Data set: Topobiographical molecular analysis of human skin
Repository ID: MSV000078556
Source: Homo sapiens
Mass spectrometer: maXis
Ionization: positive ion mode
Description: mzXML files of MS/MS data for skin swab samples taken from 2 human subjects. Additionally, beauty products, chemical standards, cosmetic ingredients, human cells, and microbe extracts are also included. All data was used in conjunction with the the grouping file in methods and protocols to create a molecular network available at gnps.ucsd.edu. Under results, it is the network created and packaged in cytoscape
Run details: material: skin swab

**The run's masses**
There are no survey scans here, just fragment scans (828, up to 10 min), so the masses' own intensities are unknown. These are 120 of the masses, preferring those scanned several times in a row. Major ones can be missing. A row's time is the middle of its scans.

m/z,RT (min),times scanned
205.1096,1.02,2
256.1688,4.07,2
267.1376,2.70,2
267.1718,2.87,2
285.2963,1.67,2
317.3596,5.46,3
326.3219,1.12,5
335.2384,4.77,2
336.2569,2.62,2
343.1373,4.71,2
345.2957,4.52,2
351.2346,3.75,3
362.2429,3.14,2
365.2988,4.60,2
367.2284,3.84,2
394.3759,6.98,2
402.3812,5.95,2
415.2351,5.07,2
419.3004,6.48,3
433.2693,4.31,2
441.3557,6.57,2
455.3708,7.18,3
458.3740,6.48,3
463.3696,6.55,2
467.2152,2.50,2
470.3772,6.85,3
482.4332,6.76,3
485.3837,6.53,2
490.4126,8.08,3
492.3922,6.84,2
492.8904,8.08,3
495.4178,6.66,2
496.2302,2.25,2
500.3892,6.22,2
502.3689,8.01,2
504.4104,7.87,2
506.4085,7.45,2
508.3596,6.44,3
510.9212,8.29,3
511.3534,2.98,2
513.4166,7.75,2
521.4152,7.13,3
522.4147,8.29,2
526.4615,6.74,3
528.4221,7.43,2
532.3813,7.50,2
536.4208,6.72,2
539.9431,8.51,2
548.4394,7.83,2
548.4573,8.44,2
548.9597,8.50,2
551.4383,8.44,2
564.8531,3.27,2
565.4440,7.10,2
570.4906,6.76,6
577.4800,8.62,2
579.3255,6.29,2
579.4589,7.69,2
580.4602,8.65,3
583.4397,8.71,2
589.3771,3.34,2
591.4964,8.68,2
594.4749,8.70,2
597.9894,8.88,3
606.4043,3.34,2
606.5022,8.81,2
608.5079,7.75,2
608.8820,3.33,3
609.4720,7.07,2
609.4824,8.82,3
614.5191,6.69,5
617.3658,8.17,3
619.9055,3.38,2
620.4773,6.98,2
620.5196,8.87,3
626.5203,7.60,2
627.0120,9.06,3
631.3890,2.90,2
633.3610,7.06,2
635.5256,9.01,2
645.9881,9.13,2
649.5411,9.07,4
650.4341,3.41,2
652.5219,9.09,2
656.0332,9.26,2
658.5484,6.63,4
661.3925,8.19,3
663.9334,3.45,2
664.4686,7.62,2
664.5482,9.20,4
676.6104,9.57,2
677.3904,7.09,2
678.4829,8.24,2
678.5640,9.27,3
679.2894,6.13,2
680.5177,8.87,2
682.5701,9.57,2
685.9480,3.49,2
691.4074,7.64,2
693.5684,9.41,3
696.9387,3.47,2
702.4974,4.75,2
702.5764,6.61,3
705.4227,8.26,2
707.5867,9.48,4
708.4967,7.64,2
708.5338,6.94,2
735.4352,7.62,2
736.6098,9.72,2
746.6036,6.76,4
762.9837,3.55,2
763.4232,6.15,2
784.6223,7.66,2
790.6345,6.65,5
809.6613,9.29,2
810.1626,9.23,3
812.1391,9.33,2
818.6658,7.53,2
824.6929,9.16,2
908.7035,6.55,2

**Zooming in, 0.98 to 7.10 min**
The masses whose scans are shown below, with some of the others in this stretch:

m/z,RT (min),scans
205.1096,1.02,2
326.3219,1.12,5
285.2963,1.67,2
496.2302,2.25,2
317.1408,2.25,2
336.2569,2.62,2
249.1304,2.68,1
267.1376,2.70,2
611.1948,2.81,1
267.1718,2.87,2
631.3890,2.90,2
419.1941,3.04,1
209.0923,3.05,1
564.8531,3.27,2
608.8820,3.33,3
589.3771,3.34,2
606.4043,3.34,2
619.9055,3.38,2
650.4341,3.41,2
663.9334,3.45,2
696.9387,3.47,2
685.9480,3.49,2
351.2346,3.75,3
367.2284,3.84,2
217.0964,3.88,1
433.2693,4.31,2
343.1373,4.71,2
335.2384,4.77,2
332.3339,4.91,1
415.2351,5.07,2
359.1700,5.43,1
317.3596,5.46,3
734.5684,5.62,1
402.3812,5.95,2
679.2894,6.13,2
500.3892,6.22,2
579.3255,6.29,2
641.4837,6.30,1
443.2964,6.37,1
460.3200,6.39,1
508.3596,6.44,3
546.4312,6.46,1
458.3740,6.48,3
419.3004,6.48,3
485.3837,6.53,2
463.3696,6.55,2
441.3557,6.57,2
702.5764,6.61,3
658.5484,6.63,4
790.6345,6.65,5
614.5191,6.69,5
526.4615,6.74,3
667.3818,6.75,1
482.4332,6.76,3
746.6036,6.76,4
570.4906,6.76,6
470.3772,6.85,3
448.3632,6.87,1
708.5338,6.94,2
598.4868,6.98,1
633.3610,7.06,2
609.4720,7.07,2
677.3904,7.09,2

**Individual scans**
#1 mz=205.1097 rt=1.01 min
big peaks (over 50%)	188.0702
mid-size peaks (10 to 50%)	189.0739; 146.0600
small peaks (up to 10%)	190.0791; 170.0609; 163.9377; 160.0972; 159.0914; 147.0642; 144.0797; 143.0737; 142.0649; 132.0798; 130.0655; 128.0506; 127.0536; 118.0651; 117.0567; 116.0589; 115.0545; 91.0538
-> Reads as calcium adduct ion (CaC6H19N3O2+). This scan alone may not settle the call.

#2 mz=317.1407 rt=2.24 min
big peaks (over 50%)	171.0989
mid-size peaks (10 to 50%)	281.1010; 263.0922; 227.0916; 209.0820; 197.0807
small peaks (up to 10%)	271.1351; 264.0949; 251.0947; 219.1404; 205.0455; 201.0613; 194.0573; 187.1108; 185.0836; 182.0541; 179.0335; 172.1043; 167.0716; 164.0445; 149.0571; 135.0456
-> Ion C18H21O5+, likely [M+H]+ of C18H20O5; structure open. This scan alone may not settle the call.
Annotated peaks: 149.0571 C9H9O2+ loss of C9H12O3 | 171.0989 C9H15O3+ loss of C9H6O2 | 179.0335 C9H7O4+ loss of C9H14O | 197.0807 C10H13O4+ loss of C8H8O | 209.0820 C11H13O4+ loss of C7H8O | 227.0916 C11H15O5+ loss of C7H6 | 263.0922 C14H15O5+ loss of C4H6

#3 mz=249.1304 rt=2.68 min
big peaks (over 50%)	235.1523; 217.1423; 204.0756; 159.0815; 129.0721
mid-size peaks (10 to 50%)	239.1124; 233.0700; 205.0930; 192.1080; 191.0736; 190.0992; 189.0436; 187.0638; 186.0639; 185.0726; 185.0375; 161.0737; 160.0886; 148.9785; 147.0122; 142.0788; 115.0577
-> Tentative composition C11H21O6+. This scan alone may not settle the call.

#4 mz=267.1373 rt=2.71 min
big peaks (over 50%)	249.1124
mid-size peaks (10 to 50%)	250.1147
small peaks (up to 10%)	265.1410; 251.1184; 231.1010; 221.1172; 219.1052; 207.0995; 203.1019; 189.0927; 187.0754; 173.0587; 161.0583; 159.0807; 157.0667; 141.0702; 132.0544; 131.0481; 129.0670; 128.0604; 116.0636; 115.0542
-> Likely metal adduct ion.

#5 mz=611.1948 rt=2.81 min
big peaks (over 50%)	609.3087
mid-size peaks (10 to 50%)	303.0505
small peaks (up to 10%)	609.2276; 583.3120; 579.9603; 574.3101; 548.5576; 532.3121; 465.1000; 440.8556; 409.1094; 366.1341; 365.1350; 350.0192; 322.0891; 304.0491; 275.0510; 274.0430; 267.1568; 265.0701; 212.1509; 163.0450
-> Ion formula C28H35O15+; adduct and structure open. This scan alone may not settle the call. Some main peaks are unassigned, so the spectrum may be mixed.

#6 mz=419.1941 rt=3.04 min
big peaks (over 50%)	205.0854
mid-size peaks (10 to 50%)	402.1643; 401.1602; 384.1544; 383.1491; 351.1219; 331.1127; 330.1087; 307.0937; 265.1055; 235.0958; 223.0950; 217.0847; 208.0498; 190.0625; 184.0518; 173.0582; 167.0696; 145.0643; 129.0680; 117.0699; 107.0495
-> Likely metal adduct ion.

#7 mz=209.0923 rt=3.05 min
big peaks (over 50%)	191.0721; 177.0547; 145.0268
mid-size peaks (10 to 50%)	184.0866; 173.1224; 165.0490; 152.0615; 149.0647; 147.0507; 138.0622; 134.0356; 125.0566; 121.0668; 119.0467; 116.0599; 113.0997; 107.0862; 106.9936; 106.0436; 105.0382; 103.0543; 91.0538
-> Tentative composition C10H13N2O3+. This scan alone may not settle the call.

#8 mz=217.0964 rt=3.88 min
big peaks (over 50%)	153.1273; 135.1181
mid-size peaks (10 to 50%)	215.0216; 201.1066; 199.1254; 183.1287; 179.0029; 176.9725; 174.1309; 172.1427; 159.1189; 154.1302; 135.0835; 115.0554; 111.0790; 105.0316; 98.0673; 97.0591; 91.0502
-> Tentative composition C10H14N2NaO2+. Another ion of the same compound would help confirm this.

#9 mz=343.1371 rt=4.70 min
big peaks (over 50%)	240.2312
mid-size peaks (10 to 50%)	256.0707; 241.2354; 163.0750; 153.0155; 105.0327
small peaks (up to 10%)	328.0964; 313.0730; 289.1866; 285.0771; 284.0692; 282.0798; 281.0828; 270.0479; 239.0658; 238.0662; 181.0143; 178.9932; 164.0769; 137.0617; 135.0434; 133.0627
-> Likely metal adduct ion.

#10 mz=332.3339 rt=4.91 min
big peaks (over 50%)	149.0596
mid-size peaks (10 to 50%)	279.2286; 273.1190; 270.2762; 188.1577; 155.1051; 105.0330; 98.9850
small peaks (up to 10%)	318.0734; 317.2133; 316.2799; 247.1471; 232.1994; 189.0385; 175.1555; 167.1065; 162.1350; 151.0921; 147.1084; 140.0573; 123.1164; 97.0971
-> Tentative composition C23H42N+. This scan alone may not settle the call.

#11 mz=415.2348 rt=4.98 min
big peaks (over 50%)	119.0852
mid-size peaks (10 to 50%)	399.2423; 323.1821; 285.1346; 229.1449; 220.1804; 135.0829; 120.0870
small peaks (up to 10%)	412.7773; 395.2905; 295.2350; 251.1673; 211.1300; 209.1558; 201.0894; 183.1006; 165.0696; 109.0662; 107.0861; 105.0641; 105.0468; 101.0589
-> Tentative composition C27H31N2O2+. This scan alone may not settle the call.
Annotated peaks: 101.0589 C5H9O2+ | 105.0641 C3H9N2O2+ | 107.0861 C8H11+ | 119.0852 C9H11+ | 165.0696 C13H9+ | 201.0894 C13H13O2+ | 285.1346 C20H17N2+ loss of C7H14O2

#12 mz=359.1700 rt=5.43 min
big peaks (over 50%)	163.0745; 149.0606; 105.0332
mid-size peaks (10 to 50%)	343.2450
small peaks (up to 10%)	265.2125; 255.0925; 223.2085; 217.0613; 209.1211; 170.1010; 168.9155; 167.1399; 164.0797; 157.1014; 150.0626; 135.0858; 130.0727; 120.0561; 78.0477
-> Tentative composition C17H27O8+. Another ion of the same compound would help confirm this.
Annotated peaks: 105.0332 C7H5O+ | 149.0606 C9H9O2+ | 157.1014 C12H13+ | 163.0745 C10H11O2+ loss of C7H16O6

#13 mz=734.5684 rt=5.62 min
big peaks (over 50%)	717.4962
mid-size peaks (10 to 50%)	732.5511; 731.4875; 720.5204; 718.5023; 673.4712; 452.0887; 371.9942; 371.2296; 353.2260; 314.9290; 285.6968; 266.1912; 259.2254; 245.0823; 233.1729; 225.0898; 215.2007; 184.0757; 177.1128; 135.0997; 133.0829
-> Tentative composition C40H81NO8P+.

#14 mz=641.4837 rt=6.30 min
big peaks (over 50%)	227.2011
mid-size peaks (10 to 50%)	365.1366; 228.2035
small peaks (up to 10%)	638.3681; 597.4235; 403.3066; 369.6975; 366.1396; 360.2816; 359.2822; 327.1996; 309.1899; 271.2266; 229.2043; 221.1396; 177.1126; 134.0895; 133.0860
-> Tentative composition C33H69O11+.
Structure candidates for C33H68O11 [M+H]+, most likely first: 21% CCCCCCCCCCOCCOCCOCCOCCOCCOCCOCCOCCOCCOCCOC(C)C | 9% C13-Alcohol-10-ethoxylate, CCCCCCCCCCCCCOCCOCCOCCOCCOCCOCCOCCOCCOCCOCCO | 70% other
Annotated peaks: 133.0860 C6H13O3+ | 177.1126 C8H17O4+ | 227.2011 C14H27O2+

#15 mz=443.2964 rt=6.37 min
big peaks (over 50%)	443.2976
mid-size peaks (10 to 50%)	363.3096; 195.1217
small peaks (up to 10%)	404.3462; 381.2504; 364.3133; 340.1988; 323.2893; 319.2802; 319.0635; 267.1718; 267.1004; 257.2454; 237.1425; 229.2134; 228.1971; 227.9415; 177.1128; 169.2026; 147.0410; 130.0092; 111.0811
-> Tentatively CCCCCCCCCCCC(=O)OCCOCCOCCOCCOCCO or a related isomer (C22H44O7, [M+Na]+). Another ion of the same compound would help confirm this.
Annotated peaks: 111.0811 C7H11O+ | 177.1128 C8H17O4+ | 195.1217 C8H19O5+ | 229.2134 C14H29O2+ | 237.1425 C12H22NaO3+ | 257.2454 C16H33O2+ loss of C6H11NaO5 | 319.2802 C18H39O4+ loss of C4H5NaO3 | 363.3096 C20H43O5+ loss of C2HNaO2 | 443.2976 precursor

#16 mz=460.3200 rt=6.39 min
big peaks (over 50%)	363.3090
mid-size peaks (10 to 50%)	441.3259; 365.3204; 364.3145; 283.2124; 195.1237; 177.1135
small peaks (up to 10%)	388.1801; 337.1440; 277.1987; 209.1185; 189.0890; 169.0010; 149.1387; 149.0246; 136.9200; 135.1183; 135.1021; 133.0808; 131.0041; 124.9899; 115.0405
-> Tentative composition C22H47NNaO7+. Another ion of the same compound would help confirm this.
Annotated peaks: 135.1021 C6H15O3+ | 277.1987 C14H29O5+ loss of C8H18NNaO2 | 363.3090 C20H43O5+ loss of C2H4NNaO2

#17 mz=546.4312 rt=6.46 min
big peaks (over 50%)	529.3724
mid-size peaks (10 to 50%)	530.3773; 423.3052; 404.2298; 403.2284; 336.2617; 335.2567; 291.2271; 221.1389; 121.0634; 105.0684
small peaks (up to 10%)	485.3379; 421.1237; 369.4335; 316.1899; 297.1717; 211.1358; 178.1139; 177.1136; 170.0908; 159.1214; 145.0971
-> Tentative composition C30H60NO7+. This scan alone may not settle the call. Some main peaks are unassigned, so the spectrum may be mixed.

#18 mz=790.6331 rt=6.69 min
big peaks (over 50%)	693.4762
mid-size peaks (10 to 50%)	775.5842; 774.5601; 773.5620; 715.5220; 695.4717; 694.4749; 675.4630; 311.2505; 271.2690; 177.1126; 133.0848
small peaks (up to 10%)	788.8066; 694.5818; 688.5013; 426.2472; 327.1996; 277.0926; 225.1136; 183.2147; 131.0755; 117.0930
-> Tentative composition C44H89NO8P+.

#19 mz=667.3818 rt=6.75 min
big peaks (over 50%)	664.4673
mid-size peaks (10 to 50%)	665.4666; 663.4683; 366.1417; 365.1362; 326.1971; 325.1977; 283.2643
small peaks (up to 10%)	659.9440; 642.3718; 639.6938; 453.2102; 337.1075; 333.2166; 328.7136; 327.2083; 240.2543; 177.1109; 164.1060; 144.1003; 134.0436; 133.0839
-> Tentative composition C34H60KO10+. Another ion of the same compound would help confirm this. Some main peaks are unassigned, so the spectrum may be mixed.

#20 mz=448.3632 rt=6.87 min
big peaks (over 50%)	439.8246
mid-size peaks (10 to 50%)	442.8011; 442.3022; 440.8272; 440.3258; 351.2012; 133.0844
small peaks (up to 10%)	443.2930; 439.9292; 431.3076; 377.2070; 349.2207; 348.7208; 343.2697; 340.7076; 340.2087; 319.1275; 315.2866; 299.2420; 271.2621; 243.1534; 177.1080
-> Tentative composition C24H50NO6+. Another ion of the same compound would help confirm this. Some main peaks are unassigned, so the spectrum may be mixed.

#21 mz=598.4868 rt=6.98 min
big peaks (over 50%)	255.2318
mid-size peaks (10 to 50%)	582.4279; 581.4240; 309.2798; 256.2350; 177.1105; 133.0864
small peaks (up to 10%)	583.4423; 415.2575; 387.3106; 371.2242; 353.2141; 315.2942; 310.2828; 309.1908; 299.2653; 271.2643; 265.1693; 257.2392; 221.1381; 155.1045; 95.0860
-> Tentative composition C31H68NO9+.
Structure candidates for C31H64O9 [M+NH4]+, most likely first: 36% CCCCCCCCCCCCCOCCOCCOCCOCCOCCOCCOCCOCCOCC | 7% CCCCCCCCCCCCCCCOCCOCCOCCOCCOCCOCCOCCOCCO | 57% other
Annotated peaks: 95.0860 C7H11+ | 255.2318 C16H31O2+ | 271.2643 C17H35O2+ | 309.1908 C14H29O7+ | 309.2798 C20H37O2+ | 371.2242 C16H35O9+

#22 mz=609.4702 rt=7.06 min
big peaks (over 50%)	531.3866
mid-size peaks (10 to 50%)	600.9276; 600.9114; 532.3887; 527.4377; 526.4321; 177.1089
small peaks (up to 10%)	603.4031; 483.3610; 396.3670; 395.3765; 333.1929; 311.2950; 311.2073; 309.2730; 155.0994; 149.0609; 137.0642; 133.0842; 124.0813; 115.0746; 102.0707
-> Tentative composition C34H66NaO7+. Another ion of the same compound would help confirm this.

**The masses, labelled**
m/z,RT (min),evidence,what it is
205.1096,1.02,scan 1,probably a calcium adduct ion
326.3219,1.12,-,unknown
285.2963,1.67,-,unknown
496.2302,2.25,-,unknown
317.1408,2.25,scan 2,probably C18H20O5 [M+H]+
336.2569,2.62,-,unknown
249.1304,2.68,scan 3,tentatively C11H21O6+
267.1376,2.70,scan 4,probably a metal adduct ion
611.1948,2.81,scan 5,probably C28H35O15+ (the spectrum may be mixed)
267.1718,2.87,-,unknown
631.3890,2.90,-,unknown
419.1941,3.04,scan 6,probably a metal adduct ion
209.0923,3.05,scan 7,tentatively C10H13N2O3+
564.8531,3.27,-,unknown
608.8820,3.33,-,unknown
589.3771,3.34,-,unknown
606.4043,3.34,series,"probably a PEG-type polymer or detergent, in a series 44.026 Da apart in neutral mass"
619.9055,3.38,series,"probably a PEG-type polymer or detergent, in a series 44.026 Da apart in neutral mass"
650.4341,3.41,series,"probably a PEG-type polymer or detergent, in a series 44.026 Da apart in neutral mass"
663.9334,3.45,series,"probably a PEG-type polymer or detergent, in a series 44.026 Da apart in neutral mass"
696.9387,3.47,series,"probably a PEG-type polymer or detergent, in a series 44.026 Da apart in neutral mass"
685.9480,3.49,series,"probably a PEG-type polymer or detergent, in a series 44.026 Da apart in neutral mass"
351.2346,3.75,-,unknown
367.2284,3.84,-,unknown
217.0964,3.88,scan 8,tentatively C10H14N2NaO2+
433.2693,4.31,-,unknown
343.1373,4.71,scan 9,probably a metal adduct ion
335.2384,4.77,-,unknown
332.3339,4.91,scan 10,tentatively C23H42N+
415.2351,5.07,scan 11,tentatively C27H31N2O2+
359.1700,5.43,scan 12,tentatively C17H27O8+
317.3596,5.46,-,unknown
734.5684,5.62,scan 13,tentatively C40H81NO8P+
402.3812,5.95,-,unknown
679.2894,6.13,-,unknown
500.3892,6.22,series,"probably a PEG-type polymer or detergent, in a series 44.026 Da apart in neutral mass"
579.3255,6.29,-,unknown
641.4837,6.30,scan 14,tentatively C33H69O11+
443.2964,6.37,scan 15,"tentatively CCCCCCCCCCCC(=O)OCCOCCOCCOCCOCCO or an isomer, C22H44O7 [M+Na]+, usually a lab contaminant"
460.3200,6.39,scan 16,tentatively C22H47NNaO7+
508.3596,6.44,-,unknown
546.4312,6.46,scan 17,"tentatively C30H60NO7+ (the spectrum may be mixed), in a PEG-type series, so probably a contaminant"
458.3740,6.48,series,"probably a PEG-type polymer or detergent, in a series 44.026 Da apart in neutral mass"
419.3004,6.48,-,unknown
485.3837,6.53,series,"probably a PEG-type polymer or detergent, in a series 44.026 Da apart in neutral mass"
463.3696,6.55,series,"probably a PEG-type polymer or detergent, in a series 44.026 Da apart in neutral mass"
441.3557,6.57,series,"probably a PEG-type polymer or detergent, in a series 44.026 Da apart in neutral mass"
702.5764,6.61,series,"probably a PEG-type polymer or detergent, in a series 44.026 Da apart in neutral mass"
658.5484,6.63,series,"probably a PEG-type polymer or detergent, in a series 44.026 Da apart in neutral mass"
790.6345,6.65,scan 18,"tentatively C44H89NO8P+, in a PEG-type series, so probably a contaminant"
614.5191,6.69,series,"probably a PEG-type polymer or detergent, in a series 44.026 Da apart in neutral mass"
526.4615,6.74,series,"probably a PEG-type polymer or detergent, in a series 44.026 Da apart in neutral mass"
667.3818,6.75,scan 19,tentatively C34H60KO10+ (the spectrum may be mixed)
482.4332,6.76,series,"probably a PEG-type polymer or detergent, in a series 44.026 Da apart in neutral mass"
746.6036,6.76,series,"probably a PEG-type polymer or detergent, in a series 44.026 Da apart in neutral mass"
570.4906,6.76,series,"probably a PEG-type polymer or detergent, in a series 44.026 Da apart in neutral mass"
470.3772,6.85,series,"probably a PEG-type polymer or detergent, in a series 44.026 Da apart in neutral mass"
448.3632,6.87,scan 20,"tentatively C24H50NO6+ (the spectrum may be mixed), in a PEG-type series, so probably a contaminant"
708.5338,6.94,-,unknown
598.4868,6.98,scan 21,tentatively C31H68NO9+
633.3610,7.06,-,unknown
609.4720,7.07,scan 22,tentatively C34H66NaO7+
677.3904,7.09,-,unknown